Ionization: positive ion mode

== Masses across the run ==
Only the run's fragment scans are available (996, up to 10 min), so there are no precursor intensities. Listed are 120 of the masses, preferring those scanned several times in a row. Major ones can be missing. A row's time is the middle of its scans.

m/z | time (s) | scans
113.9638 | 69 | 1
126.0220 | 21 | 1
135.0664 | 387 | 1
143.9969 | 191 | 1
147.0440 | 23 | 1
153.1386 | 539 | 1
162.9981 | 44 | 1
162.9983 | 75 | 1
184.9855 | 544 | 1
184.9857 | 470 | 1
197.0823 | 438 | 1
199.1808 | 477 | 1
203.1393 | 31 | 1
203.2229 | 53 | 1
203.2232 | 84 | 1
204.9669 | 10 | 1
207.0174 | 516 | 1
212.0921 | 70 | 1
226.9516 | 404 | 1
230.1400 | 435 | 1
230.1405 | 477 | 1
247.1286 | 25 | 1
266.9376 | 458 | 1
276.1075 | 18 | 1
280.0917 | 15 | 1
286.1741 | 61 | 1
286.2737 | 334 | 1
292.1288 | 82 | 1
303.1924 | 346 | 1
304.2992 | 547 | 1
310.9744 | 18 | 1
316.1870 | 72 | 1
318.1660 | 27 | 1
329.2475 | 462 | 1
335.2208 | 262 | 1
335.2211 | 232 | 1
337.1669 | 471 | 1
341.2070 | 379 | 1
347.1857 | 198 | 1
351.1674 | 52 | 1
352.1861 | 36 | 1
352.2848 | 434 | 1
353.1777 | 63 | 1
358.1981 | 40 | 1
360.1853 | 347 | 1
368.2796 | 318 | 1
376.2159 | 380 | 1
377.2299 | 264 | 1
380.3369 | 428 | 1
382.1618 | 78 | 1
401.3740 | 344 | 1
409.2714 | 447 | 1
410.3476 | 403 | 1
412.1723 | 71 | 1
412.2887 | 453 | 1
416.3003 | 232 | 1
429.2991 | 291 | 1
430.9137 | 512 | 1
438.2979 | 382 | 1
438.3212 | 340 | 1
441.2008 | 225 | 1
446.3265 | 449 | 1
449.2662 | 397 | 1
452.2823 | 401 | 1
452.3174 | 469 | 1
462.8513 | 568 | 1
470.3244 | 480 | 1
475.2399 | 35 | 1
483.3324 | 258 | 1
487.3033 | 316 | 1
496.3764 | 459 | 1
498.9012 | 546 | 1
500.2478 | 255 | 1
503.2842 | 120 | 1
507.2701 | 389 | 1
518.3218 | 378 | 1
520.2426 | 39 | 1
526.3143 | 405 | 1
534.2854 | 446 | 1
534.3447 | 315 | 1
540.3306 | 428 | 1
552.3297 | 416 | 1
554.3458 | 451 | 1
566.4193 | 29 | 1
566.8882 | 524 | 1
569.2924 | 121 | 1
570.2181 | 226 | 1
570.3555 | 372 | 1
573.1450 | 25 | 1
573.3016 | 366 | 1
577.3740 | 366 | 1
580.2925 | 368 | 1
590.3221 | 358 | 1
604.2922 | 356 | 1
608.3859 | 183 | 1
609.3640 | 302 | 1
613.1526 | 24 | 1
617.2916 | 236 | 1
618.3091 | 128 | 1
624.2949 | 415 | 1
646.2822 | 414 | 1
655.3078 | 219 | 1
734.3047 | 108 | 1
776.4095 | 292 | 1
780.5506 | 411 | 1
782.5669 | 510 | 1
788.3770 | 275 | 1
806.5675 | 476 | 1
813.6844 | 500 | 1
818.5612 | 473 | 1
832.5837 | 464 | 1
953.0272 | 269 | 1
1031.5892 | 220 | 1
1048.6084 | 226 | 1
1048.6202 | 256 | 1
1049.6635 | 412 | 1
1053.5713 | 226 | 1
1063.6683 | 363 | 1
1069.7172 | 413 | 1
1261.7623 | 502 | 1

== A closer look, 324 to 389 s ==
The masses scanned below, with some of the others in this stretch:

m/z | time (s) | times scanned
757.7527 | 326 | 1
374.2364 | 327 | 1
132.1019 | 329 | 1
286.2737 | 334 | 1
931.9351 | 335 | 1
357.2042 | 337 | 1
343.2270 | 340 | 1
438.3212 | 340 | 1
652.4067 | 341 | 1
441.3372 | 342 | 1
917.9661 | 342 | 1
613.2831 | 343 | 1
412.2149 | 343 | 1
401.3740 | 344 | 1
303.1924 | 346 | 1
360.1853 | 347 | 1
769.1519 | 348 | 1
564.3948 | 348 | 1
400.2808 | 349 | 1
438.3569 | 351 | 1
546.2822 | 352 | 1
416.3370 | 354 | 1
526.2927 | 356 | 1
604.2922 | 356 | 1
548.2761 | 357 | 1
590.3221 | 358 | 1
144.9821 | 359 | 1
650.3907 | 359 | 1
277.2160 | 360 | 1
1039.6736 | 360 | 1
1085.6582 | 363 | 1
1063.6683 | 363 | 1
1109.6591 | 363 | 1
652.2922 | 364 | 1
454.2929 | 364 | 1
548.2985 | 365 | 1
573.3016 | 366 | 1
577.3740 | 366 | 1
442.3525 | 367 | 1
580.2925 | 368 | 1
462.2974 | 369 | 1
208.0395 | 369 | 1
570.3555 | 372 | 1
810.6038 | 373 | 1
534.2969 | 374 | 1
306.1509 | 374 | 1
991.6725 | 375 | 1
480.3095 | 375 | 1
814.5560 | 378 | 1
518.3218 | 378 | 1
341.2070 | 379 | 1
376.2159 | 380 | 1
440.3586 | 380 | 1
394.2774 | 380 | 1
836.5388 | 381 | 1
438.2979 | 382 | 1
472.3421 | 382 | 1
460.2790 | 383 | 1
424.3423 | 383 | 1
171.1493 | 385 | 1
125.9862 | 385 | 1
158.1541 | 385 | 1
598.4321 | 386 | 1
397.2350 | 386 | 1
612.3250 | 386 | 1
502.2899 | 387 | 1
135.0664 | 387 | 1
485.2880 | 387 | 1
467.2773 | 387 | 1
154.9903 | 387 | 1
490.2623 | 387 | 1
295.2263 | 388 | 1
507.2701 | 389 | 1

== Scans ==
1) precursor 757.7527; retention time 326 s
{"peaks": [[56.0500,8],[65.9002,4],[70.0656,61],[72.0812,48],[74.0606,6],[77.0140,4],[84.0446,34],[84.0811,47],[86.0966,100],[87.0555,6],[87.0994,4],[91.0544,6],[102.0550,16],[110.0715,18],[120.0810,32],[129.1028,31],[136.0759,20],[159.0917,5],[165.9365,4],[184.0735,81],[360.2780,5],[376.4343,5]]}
Small ions: 159.0917 C10H11N2+, 136.0759 C8H10NO+, 129.1028 C6H13N2O+, 120.0810 C8H10N+, 110.0715 C5H8N3+, 102.0550 C4H8NO2+, 91.0544 C7H7+, 87.0555 C3H7N2O+, 86.0966 C5H12N+, 84.0811 C5H10N+, 84.0446 C4H6NO+, 74.0606 C3H8NO+, 72.0812 C4H10N+, 70.0656 C4H8N+, 56.0500 C3H6N+. Commonly read as 136.0759 (tyrosine immonium), 120.0810 (phenylalanine immonium), 110.0715 (histidine immonium), though other structures fit.

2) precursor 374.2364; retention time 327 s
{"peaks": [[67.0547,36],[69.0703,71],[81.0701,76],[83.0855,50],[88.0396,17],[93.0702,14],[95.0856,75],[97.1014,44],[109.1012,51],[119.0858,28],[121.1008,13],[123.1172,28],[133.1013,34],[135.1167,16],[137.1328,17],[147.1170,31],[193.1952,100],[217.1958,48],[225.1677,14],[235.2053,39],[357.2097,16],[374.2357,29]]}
Ion C19H36NO4S+, likely [M+H]+ of C19H35NO4S; structure open.
Peak assignments:
- m/z 374.2357 precursor
- m/z 357.2097 C19H33O4S+
- m/z 235.2053 C16H27O+
- m/z 225.1677 C14H25S+
- m/z 217.1958 C16H25+
- m/z 193.1952 C14H25+
- m/z 147.1170 C11H15+
- m/z 137.1328 C10H17+
- m/z 135.1167 C10H15+
- m/z 133.1013 C10H13+
- m/z 123.1172 C9H15+
- m/z 121.1008 C9H13+
- m/z 119.0858 C9H11+
- m/z 109.1012 C8H13+
- m/z 97.1014 C7H13+
- m/z 95.0856 C7H11+
- m/z 93.0702 C7H9+
- m/z 88.0396 C3H6NO2+
- m/z 83.0855 C6H11+
- m/z 81.0701 C6H9+
- m/z 69.0703 C5H9+
- m/z 67.0547 C5H7+
Ranked candidates for C19H35NO4S [M+H]+:
- CCCCCCC=CCCCCCC(CC(=O)O)SCC(N)C(=O)O (in silico): 10%
- none of these: 90%

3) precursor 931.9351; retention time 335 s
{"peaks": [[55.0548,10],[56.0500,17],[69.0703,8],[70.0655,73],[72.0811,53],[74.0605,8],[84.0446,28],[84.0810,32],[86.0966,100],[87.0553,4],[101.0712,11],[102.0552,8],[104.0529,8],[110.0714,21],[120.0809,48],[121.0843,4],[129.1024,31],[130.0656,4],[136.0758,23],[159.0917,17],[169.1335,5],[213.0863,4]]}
Small ions: 159.0917 C10H11N2+, 136.0758 C8H10NO+, 129.1024 C6H13N2O+, 120.0809 C8H10N+, 110.0714 C5H8N3+, 102.0552 C4H8NO2+, 101.0712 C4H9N2O+, 86.0966 C5H12N+, 84.0810 C5H10N+, 84.0446 C4H6NO+, 74.0605 C3H8NO+, 72.0811 C4H10N+, 70.0655 C4H8N+, 69.0703 C5H9+, 56.0500 C3H6N+, 55.0548 C4H7+. Commonly read as 159.0917 (tryptophan immonium), 136.0758 (tyrosine immonium), 120.0809 (phenylalanine immonium), though other structures fit.

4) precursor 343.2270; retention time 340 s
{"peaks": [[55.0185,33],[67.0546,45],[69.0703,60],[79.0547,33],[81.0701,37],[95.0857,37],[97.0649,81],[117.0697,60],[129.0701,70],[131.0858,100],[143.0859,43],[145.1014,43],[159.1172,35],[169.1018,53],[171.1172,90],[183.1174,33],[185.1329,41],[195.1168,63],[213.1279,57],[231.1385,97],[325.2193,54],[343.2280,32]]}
Ion formula C22H31O3+; adduct and structure open.
Peak assignments:
- m/z 343.2280 precursor
- m/z 231.1385 C15H19O2+
- m/z 213.1279 C15H17O+
- m/z 195.1168 C15H15+
- m/z 185.1329 C14H17+
- m/z 183.1174 C14H15+
- m/z 171.1172 C13H15+
- m/z 169.1018 C13H13+
- m/z 159.1172 C12H15+
- m/z 145.1014 C11H13+
- m/z 143.0859 C11H11+
- m/z 131.0858 C10H11+
- m/z 129.0701 C10H9+
- m/z 117.0697 C9H9+
- m/z 97.0649 C6H9O+
- m/z 95.0857 C7H11+
- m/z 81.0701 C6H9+
- m/z 79.0547 C6H7+
- m/z 69.0703 C5H9+
- m/z 67.0546 C5H7+
- m/z 55.0185 C3H3O+

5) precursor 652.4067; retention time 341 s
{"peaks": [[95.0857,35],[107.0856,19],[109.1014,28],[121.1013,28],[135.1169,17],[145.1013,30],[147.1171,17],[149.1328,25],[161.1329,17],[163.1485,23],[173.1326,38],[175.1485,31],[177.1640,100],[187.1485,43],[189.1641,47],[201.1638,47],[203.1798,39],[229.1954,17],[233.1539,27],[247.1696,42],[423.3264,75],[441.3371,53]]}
Ion C35H58NO10+, likely [M+NH4]+ of C35H54O10; structure open.
Peak assignments:
- m/z 441.3371 C29H45O3+
- m/z 423.3264 C29H43O2+
- m/z 247.1696 C16H23O2+
- m/z 233.1539 C15H21O2+
- m/z 229.1954 C17H25+
- m/z 203.1798 C15H23+
- m/z 201.1638 C15H21+
- m/z 189.1641 C14H21+
- m/z 187.1485 C14H19+
- m/z 177.1640 C13H21+
- m/z 175.1485 C13H19+
- m/z 173.1326 C13H17+
- m/z 163.1485 C12H19+
- m/z 161.1329 C12H17+
- m/z 149.1328 C11H17+
- m/z 147.1171 C11H15+
- m/z 145.1013 C11H13+
- m/z 135.1169 C10H15+
- m/z 121.1013 C9H13+
- m/z 109.1014 C8H13+
- m/z 107.0856 C8H11+
- m/z 95.0857 C7H11+

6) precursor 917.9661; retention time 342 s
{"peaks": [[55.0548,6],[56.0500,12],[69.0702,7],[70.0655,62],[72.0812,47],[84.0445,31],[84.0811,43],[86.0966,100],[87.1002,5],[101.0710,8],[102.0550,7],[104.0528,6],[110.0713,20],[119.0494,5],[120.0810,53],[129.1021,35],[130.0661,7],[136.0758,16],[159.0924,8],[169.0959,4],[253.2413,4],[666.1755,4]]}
Small ions: 159.0924 C10H11N2+, 136.0758 C8H10NO+, 129.1021 C6H13N2O+, 120.0810 C8H10N+, 110.0713 C5H8N3+, 102.0550 C4H8NO2+, 101.0710 C4H9N2O+, 86.0966 C5H12N+, 84.0811 C5H10N+, 84.0445 C4H6NO+, 72.0812 C4H10N+, 70.0655 C4H8N+, 69.0702 C5H9+, 56.0500 C3H6N+, 55.0548 C4H7+. Commonly read as 136.0758 (tyrosine immonium), 120.0810 (phenylalanine immonium), 110.0713 (histidine immonium), though other structures fit.

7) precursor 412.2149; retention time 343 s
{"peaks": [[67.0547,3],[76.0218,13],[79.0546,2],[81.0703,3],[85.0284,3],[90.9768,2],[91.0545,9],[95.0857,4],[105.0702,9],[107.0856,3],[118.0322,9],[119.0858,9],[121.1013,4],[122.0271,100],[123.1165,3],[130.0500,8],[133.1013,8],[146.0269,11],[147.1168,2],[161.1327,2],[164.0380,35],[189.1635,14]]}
Ion C21H34NO5S+, likely [M+H]+ of C21H33NO5S; structure open. Likely class: Carboxylic acids and derivatives.
Peak assignments:
- m/z 189.1635 C14H21+
- m/z 164.0380 C5H10NO3S+
- m/z 146.0269 C5H8NO2S+
- m/z 133.1013 C10H13+
- m/z 130.0500 C5H8NO3+
- m/z 122.0271 C3H8NO2S+
- m/z 119.0858 C9H11+
- m/z 118.0322 C4H8NOS+
- m/z 105.0702 C8H9+
- m/z 91.0545 C7H7+
- m/z 76.0218 C2H6NS+
Ranked candidates for C21H33NO5S [M+H]+:
- CCCCCCCC=CC=CC=CC(CC(=O)O)SCC(NC(C)=O)C(=O)O (in silico): 14%
- CCCCCC=CC=CC=CC(CCCC(=O)O)SCC(NC(C)=O)C(=O)O (in silico): 3%
- none of these: 83%

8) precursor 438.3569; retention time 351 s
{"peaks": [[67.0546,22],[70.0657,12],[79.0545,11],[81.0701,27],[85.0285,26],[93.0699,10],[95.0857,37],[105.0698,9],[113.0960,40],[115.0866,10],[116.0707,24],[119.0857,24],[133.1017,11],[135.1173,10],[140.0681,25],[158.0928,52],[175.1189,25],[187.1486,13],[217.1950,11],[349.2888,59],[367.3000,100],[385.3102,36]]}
Ion formula C26H48NO4+; adduct and structure open.
Peak assignments:
- m/z 385.3102 C26H41O2+
- m/z 367.3000 C26H39O+
- m/z 349.2888 C26H37+
- m/z 217.1950 C16H25+
- m/z 187.1486 C14H19+
- m/z 135.1173 C10H15+
- m/z 133.1017 C10H13+
- m/z 119.0857 C9H11+
- m/z 113.0960 C7H13O+
- m/z 105.0698 C8H9+
- m/z 95.0857 C7H11+
- m/z 93.0699 C7H9+
- m/z 85.0285 C4H5O2+
- m/z 81.0701 C6H9+
- m/z 79.0545 C6H7+
- m/z 67.0546 C5H7+

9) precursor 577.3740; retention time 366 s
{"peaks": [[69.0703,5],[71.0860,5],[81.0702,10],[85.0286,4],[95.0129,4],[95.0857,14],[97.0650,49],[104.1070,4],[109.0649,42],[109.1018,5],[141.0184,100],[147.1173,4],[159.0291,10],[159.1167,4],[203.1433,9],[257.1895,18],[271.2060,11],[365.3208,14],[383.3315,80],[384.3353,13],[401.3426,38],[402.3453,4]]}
Ion C33H53O8+, likely [M+H]+ of C33H52O8; structure open. Likely class: Steroids and steroid derivatives.
Peak assignments:
- m/z 401.3426 C27H45O2+
- m/z 383.3315 C27H43O+
- m/z 365.3208 C27H41+
- m/z 271.2060 C19H27O+
- m/z 257.1895 C18H25O+
- m/z 203.1433 C14H19O+
- m/z 159.1167 C12H15+
- m/z 159.0291 C6H7O5+
- m/z 147.1173 C11H15+
- m/z 141.0184 C6H5O4+
- m/z 109.1018 C8H13+
- m/z 109.0649 C7H9O+
- m/z 97.0650 C6H9O+
- m/z 95.0857 C7H11+
- m/z 81.0702 C6H9+
- m/z 71.0860 C5H11+
- m/z 69.0703 C5H9+

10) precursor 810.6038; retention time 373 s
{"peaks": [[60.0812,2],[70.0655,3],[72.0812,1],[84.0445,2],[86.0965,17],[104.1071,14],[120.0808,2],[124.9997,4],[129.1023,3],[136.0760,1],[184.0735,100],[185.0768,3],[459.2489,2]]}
PC 38:4, C46H84NO8P, [M+H]+; phosphatidylcholine by its class-specific fragments.
Peak assignments:
- m/z 184.0735 C5H15NO4P+
- m/z 124.9997 C2H6O4P+
- m/z 104.1071 C5H14NO+
- m/z 86.0965 C5H12N+

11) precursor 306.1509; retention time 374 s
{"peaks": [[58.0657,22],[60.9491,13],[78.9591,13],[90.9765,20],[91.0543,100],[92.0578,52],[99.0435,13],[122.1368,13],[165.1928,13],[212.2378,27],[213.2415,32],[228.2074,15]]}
Small ions: 91.0543 C7H7+, 58.0657 C3H8N+. Commonly read as 91.0543 (benzyl or tropylium), though other structures fit.

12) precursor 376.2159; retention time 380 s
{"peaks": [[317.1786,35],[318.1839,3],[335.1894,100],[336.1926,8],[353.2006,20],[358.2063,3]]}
Unassigned.

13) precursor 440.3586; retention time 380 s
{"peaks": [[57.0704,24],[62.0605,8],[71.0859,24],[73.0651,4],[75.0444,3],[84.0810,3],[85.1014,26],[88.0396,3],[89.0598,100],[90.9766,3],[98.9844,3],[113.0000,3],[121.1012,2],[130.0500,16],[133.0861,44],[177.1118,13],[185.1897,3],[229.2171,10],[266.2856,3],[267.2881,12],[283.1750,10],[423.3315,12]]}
[M+NH4]+ of C22H46O7; a weak lead is CCCCCCCCCCOCCOCCOCCOCCOCCOCCO or something close to it. Likely class: Organooxygen compounds.
Peak assignments:
- m/z 423.3315 C22H47O7+
- m/z 283.1750 C12H27O7+
- m/z 229.2171 C14H29O2+
- m/z 177.1118 C8H17O4+
- m/z 133.0861 C6H13O3+
- m/z 89.0598 C4H9O2+
- m/z 85.1014 C6H13+
- m/z 71.0859 C5H11+
- m/z 57.0704 C4H9+

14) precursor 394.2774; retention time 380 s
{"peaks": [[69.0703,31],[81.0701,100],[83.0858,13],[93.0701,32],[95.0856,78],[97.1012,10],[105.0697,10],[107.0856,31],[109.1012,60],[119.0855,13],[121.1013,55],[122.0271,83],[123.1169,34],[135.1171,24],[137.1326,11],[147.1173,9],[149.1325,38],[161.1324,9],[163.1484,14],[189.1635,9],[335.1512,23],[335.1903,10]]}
[M+H]+ of C23H39NO2S; best candidate, uncertain: S-geranylgeranyl-cysteine, CC(C)=CCCC(C)=CCCC(C)=CCCC(C)=CCSCC(N)C(=O)O. Likely class: Prenol lipids.
Peak assignments:
- m/z 189.1635 C14H21+
- m/z 163.1484 C12H19+
- m/z 161.1324 C12H17+
- m/z 149.1325 C11H17+
- m/z 147.1173 C11H15+
- m/z 137.1326 C10H17+
- m/z 135.1171 C10H15+
- m/z 123.1169 C9H15+
- m/z 122.0271 C3H8NO2S+
- m/z 121.1013 C9H13+
- m/z 119.0855 C9H11+
- m/z 109.1012 C8H13+
- m/z 107.0856 C8H11+
- m/z 105.0697 C8H9+
- m/z 97.1012 C7H13+
- m/z 95.0856 C7H11+
- m/z 93.0701 C7H9+
- m/z 83.0858 C6H11+
- m/z 81.0701 C6H9+
- m/z 69.0703 C5H9+
Ranked candidates for C23H39NO2S [M+H]+:
- S-geranylgeranyl-cysteine, CC(C)=CCCC(C)=CCCC(C)=CCCC(C)=CCSCC(N)C(=O)O: 58%
- CC(C)=CCCC(C)=CCC(C=C(C)CCC=C(C)C)SCC(N)C(=O)O: 6%
- CC(C)=CCCC(C)=CCCC(C)=CCCC(C)=CCNC(CS)C(=O)O: 5%
- CC(C)=CCCC(C)=CCCC(C)=CCCC(C)=CCOC(=O)C(N)CS: 3%
- none of these: 28%

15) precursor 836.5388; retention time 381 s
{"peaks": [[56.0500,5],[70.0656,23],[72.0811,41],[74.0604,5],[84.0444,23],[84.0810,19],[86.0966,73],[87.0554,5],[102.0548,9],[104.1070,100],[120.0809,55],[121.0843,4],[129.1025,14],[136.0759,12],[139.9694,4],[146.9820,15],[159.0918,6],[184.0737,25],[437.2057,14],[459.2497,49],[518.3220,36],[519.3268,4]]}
Small ions: 159.0918 C10H11N2+, 136.0759 C8H10NO+, 129.1025 C6H13N2O+, 120.0809 C8H10N+, 104.1070 C5H14NO+, 102.0548 C4H8NO2+, 86.0966 C5H12N+, 84.0810 C5H10N+, 84.0444 C4H6NO+, 74.0604 C3H8NO+, 72.0811 C4H10N+, 70.0656 C4H8N+. Commonly read as 120.0809 (phenylalanine immonium), 104.1070 (choline), 84.0810 (lysine or pipecolate immonium), though other structures fit.

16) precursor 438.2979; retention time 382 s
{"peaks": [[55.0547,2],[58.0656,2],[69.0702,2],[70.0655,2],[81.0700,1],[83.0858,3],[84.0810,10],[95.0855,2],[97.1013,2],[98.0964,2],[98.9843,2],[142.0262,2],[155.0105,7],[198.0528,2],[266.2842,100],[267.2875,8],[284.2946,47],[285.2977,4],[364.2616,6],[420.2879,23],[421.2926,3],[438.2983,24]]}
LPE O-16:1, C21H44NO6P, [M+H]+ (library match). Compound class: ether lysophosphatidylethanolamine.
Peak assignments:
- m/z 438.2983 precursor
- m/z 420.2879 C21H43NO5P+
- m/z 364.2616 C18H39NO4P+
- m/z 284.2946 C18H38NO+
- m/z 266.2842 C18H36N+
- m/z 198.0528 C5H13NO5P+
- m/z 155.0105 C3H8O5P+
- m/z 142.0262 C2H9NO4P+
- m/z 98.9843 H4O4P+
- m/z 98.0964 C6H12N+
- m/z 97.1013 C7H13+
- m/z 95.0855 C7H11+
- m/z 84.0810 C5H10N+
- m/z 83.0858 C6H11+
- m/z 81.0700 C6H9+

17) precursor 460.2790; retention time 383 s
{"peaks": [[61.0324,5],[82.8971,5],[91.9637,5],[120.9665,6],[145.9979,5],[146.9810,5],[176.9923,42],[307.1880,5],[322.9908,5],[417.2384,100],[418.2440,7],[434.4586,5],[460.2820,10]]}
Comes out with scan 16, and the two masses fit one molecule, C21H44NO6P, as [M+H]+ there and [M+Na]+ here. Tentatively the lipid LPE O-16:1 (C21H44NO6P, [M+Na]+).
Peak assignments:
- m/z 460.2820 precursor
- m/z 417.2384 C19H39NaO6P+
- m/z 176.9923 C3H7NaO5P+
- m/z 146.9810 C2H5NaO4P+
- m/z 145.9979 C2H6NNaO3P+

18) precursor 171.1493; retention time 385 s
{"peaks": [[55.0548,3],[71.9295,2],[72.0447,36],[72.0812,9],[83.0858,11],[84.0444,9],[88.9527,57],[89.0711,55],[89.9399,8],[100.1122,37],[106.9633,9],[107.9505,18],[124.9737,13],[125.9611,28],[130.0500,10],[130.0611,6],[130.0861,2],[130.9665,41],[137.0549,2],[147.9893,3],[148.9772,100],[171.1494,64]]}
Ion C9H19N2O+, likely [M+H]+ of C9H18N2O; structure open. Much of the strong signal is not assigned to this ion.

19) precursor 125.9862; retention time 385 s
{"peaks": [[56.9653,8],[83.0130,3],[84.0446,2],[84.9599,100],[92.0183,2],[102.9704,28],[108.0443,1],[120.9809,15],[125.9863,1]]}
Likely calcium adduct ion: CaC3H4NO2+.

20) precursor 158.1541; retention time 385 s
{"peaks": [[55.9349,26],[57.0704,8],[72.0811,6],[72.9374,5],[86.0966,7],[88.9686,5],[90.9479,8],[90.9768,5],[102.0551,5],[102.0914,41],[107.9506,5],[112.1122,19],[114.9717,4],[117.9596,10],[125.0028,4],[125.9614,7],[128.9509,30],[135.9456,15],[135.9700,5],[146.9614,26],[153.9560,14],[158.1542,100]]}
Ion C9H20NO+, likely [M+H]+ of C9H19NO; structure open.

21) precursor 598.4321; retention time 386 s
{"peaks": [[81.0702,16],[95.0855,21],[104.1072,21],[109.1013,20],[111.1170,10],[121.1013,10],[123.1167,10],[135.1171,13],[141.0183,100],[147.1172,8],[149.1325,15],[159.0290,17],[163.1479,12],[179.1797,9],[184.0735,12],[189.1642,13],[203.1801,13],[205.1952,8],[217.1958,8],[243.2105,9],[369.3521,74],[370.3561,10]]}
Tentative composition C33H60NO8+.
Peak assignments:
- m/z 369.3521 C27H45+
- m/z 243.2105 C18H27+
- m/z 217.1958 C16H25+
- m/z 205.1952 C15H25+
- m/z 203.1801 C15H23+
- m/z 189.1642 C14H21+
- m/z 179.1797 C13H23+
- m/z 163.1479 C12H19+
- m/z 159.0290 C6H7O5+
- m/z 149.1325 C11H17+
- m/z 147.1172 C11H15+
- m/z 141.0183 C6H5O4+
- m/z 135.1171 C10H15+
- m/z 123.1167 C9H15+
- m/z 121.1013 C9H13+
- m/z 111.1170 C8H15+
- m/z 109.1013 C8H13+
- m/z 95.0855 C7H11+
- m/z 81.0702 C6H9+

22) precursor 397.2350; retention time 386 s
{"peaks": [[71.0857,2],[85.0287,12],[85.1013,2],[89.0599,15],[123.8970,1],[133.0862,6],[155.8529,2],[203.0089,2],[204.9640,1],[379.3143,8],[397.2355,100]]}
Small ions: 133.0862 C6H13O3+, 89.0599 C4H9O2+, 85.1013 C6H13+, 85.0287 C4H5O2+, 71.0857 C5H11+. Commonly read as 133.0862 (polyethylene glycol unit), 89.0599 (polyethylene glycol unit), though other structures fit.

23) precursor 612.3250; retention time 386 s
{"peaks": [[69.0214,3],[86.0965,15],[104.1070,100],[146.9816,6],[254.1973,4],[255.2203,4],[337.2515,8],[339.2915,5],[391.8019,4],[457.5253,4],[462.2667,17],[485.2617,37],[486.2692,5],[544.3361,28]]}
Small ions: 104.1070 C5H14NO+, 86.0965 C5H12N+. Commonly read as 104.1070 (choline), though other structures fit.

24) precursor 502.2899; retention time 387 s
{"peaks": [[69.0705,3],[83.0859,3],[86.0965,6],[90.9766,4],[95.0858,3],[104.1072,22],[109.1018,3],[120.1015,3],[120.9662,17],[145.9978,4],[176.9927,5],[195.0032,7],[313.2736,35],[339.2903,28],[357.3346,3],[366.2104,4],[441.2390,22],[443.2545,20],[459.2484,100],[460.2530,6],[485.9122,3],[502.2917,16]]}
Probably LPE 18:1, C23H46NO7P, as [M+Na]+.
Peak assignments:
- m/z 502.2917 precursor
- m/z 459.2484 C21H41NaO7P+
- m/z 441.2390 C21H39NaO6P+
- m/z 339.2903 C21H39O3+
- m/z 313.2736 C19H37O3+
- m/z 195.0032 C3H9NaO6P+
- m/z 176.9927 C3H7NaO5P+
- m/z 104.1072 C5H14NO+
- m/z 86.0965 C5H12N+

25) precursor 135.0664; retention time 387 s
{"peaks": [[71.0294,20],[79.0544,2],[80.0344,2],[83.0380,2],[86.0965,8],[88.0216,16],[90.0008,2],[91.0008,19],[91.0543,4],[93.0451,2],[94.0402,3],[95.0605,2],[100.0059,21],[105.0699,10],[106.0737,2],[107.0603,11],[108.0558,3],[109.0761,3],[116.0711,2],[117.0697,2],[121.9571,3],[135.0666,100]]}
Tentative composition C6H7N4+.

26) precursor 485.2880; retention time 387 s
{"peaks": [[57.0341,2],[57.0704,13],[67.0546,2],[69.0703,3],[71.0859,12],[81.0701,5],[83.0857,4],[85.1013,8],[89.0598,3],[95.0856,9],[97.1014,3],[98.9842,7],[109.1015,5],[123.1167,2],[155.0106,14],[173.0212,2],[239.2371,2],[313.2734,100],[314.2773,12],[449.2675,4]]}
Tentative: LPG 16:0 (C22H45O9P, [M+H]+).
Peak assignments:
- m/z 449.2675 C22H42O7P+
- m/z 313.2734 C19H37O3+
- m/z 239.2371 C16H31O+
- m/z 173.0212 C3H10O6P+
- m/z 155.0106 C3H8O5P+
- m/z 109.1015 C8H13+

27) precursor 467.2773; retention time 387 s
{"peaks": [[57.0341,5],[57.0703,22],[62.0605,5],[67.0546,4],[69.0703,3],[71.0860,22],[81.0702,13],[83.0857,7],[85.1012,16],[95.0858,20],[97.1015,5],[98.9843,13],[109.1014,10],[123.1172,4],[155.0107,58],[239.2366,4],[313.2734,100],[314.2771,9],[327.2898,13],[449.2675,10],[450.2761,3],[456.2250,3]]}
Comes out with scan 26, and the two masses fit one molecule, C22H45O9P, as [M+H]+ there and [M+H-H2O]+ here. So this ion is probably C22H44O8P+.
Peak assignments:
- m/z 449.2675 C22H42O7P+
- m/z 327.2898 C20H39O3+
- m/z 313.2734 C19H37O3+
- m/z 155.0107 C3H8O5P+
- m/z 109.1014 C8H13+
- m/z 98.9843 H4O4P+
- m/z 97.1015 C7H13+
- m/z 95.0858 C7H11+
- m/z 85.1012 C6H13+
- m/z 83.0857 C6H11+
- m/z 81.0702 C6H9+
- m/z 71.0860 C5H11+
- m/z 67.0546 C5H7+
- m/z 57.0703 C4H9+
- m/z 57.0341 C3H5O+

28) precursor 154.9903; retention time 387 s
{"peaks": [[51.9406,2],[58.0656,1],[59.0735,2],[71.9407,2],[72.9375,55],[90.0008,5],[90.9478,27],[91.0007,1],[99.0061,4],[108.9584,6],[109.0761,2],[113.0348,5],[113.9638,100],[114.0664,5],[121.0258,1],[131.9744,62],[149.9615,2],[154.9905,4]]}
Reads as inorganic or metal-containing ion.

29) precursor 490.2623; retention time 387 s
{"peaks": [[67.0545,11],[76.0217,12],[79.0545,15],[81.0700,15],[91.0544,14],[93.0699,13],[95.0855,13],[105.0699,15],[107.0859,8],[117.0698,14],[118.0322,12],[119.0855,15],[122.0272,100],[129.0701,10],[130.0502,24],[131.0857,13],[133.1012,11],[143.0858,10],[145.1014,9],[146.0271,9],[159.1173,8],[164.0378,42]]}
Tentative formulas, best first: C27H40NO5S+ 0.84. If C27H40NO5S+: fragment formulas: 164.0378 C5H10NO3S+, 159.1173 C12H15+, 146.0271 C5H8NO2S+, 145.1014 C11H13+, 143.0858 C11H11+, 133.1012 C10H13+, 131.0857 C10H11+, 130.0502 C5H8NO3+, 129.0701 C10H9+, 122.0272 C3H8NO2S+, 119.0855 C9H11+, 118.0322 C4H8NOS+, 117.0698 C9H9+, 107.0859 C8H11+, 105.0699 C8H9+, 95.0855 C7H11+, 93.0699 C7H9+, 91.0544 C7H7+, 81.0700 C6H9+, 79.0545 C6H7+, 76.0217 C2H6NS+, 67.0545 C5H7+.

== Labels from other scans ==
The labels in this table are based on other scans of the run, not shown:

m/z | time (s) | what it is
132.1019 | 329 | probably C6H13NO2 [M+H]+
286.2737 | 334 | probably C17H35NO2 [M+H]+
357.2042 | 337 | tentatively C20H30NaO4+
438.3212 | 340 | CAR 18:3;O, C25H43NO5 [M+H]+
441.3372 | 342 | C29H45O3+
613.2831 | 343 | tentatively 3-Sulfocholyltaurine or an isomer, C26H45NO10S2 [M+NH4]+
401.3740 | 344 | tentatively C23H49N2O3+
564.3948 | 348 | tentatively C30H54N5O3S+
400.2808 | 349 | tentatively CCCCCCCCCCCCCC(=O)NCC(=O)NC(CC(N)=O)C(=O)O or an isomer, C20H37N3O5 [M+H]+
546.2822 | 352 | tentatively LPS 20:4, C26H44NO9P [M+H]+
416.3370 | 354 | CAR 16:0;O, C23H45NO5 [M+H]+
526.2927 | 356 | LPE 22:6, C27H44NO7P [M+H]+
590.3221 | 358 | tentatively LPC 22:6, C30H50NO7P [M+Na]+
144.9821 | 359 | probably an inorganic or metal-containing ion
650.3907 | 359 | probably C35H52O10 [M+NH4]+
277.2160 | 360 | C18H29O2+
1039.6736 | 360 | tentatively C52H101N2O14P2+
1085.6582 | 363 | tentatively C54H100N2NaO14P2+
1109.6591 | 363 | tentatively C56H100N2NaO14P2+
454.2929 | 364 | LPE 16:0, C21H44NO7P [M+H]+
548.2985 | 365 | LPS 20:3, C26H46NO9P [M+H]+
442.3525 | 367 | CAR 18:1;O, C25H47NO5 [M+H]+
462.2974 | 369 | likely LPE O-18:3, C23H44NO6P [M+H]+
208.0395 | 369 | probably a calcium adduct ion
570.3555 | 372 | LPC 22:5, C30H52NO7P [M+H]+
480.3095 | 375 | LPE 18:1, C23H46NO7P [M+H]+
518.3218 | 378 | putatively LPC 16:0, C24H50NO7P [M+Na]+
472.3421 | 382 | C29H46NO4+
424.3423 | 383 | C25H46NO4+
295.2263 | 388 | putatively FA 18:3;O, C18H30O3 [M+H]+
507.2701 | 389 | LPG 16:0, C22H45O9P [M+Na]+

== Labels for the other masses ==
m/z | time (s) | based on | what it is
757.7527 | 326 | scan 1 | unlabelled
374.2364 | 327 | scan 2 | probably C19H35NO4S [M+H]+
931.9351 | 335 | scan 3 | unlabelled
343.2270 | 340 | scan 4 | C22H31O3+
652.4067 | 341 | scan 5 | probably C35H54O10 [M+NH4]+
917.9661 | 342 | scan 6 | unlabelled
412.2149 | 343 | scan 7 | probably C21H33NO5S [M+H]+
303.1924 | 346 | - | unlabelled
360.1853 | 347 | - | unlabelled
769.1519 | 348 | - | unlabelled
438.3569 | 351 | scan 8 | C26H48NO4+
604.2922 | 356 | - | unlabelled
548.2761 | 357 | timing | probably [M+Na]+ of the molecule that gives 526.2927 (LPE 22:6)
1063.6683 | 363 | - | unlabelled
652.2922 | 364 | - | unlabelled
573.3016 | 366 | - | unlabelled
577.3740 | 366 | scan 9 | probably C33H52O8 [M+H]+
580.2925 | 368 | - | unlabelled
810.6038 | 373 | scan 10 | PC 38:4, C46H84NO8P [M+H]+
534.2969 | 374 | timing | probably [M+K]+ of the molecule that gives 518.3218 (putatively LPC 16:0)
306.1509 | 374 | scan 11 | unlabelled
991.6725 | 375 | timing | probably [2M+H]+ of the molecule that gives 518.3218 (putatively LPC 16:0)
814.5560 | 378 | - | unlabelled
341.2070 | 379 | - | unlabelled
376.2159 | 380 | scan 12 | unlabelled
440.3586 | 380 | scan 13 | tentatively CCCCCCCCCCOCCOCCOCCOCCOCCOCCO or an isomer, C22H46O7 [M+NH4]+, usually a lab contaminant
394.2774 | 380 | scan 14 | tentatively S-geranylgeranyl-cysteine, C23H39NO2S [M+H]+
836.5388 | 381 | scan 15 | unlabelled
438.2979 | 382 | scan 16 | putatively LPE O-16:1, C21H44NO6P [M+H]+
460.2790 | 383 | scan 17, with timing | probably [M+Na]+ of the molecule that gives 438.2979 (putatively LPE O-16:1)
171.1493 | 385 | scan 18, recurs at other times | probably C9H18N2O [M+H]+ (the spectrum may be mixed) (perhaps background, or a peak's tail)
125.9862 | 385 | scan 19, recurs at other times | probably a calcium adduct ion (perhaps background, or a peak's tail)
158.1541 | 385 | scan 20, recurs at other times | probably C9H19NO [M+H]+ (perhaps background, or a peak's tail)
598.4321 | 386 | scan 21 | tentatively C33H60NO8+
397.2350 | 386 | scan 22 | unlabelled
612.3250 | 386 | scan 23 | unlabelled
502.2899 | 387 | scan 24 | likely LPE 18:1, C23H46NO7P [M+Na]+
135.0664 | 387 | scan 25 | tentatively C6H7N4+
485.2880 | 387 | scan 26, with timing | probably [M+H]+ of the molecule that gives 507.2701 (LPG 16:0)
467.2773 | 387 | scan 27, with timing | probably [M+H-H2O]+ of the molecule that gives 507.2701 (LPG 16:0)
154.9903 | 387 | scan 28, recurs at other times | probably an inorganic or metal-containing ion (perhaps background, or a peak's tail)
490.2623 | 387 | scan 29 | unlabelled

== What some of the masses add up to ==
- At 356 s, 2 masses probably come from one molecule, LPE 22:6 (C27H44NO7P): 526.2927 [M+H]+ and 548.2761 [M+Na]+.
- At 378 s, 3 masses probably come from one molecule, putatively LPC 16:0 (C24H50NO7P): 518.3218 [M+Na]+, 534.2969 [M+K]+ and 991.6725 [2M+H]+.
- At 382 s, 2 masses probably come from one molecule, putatively LPE O-16:1 (C21H44NO6P): 438.2979 [M+H]+ and 460.2790 [M+Na]+.
- At 389 s, 3 masses probably come from one molecule, LPG 16:0 (C22H45O9P): 507.2701 [M+Na]+, 485.2880 [M+H]+ and 467.2773 [M+H-H2O]+.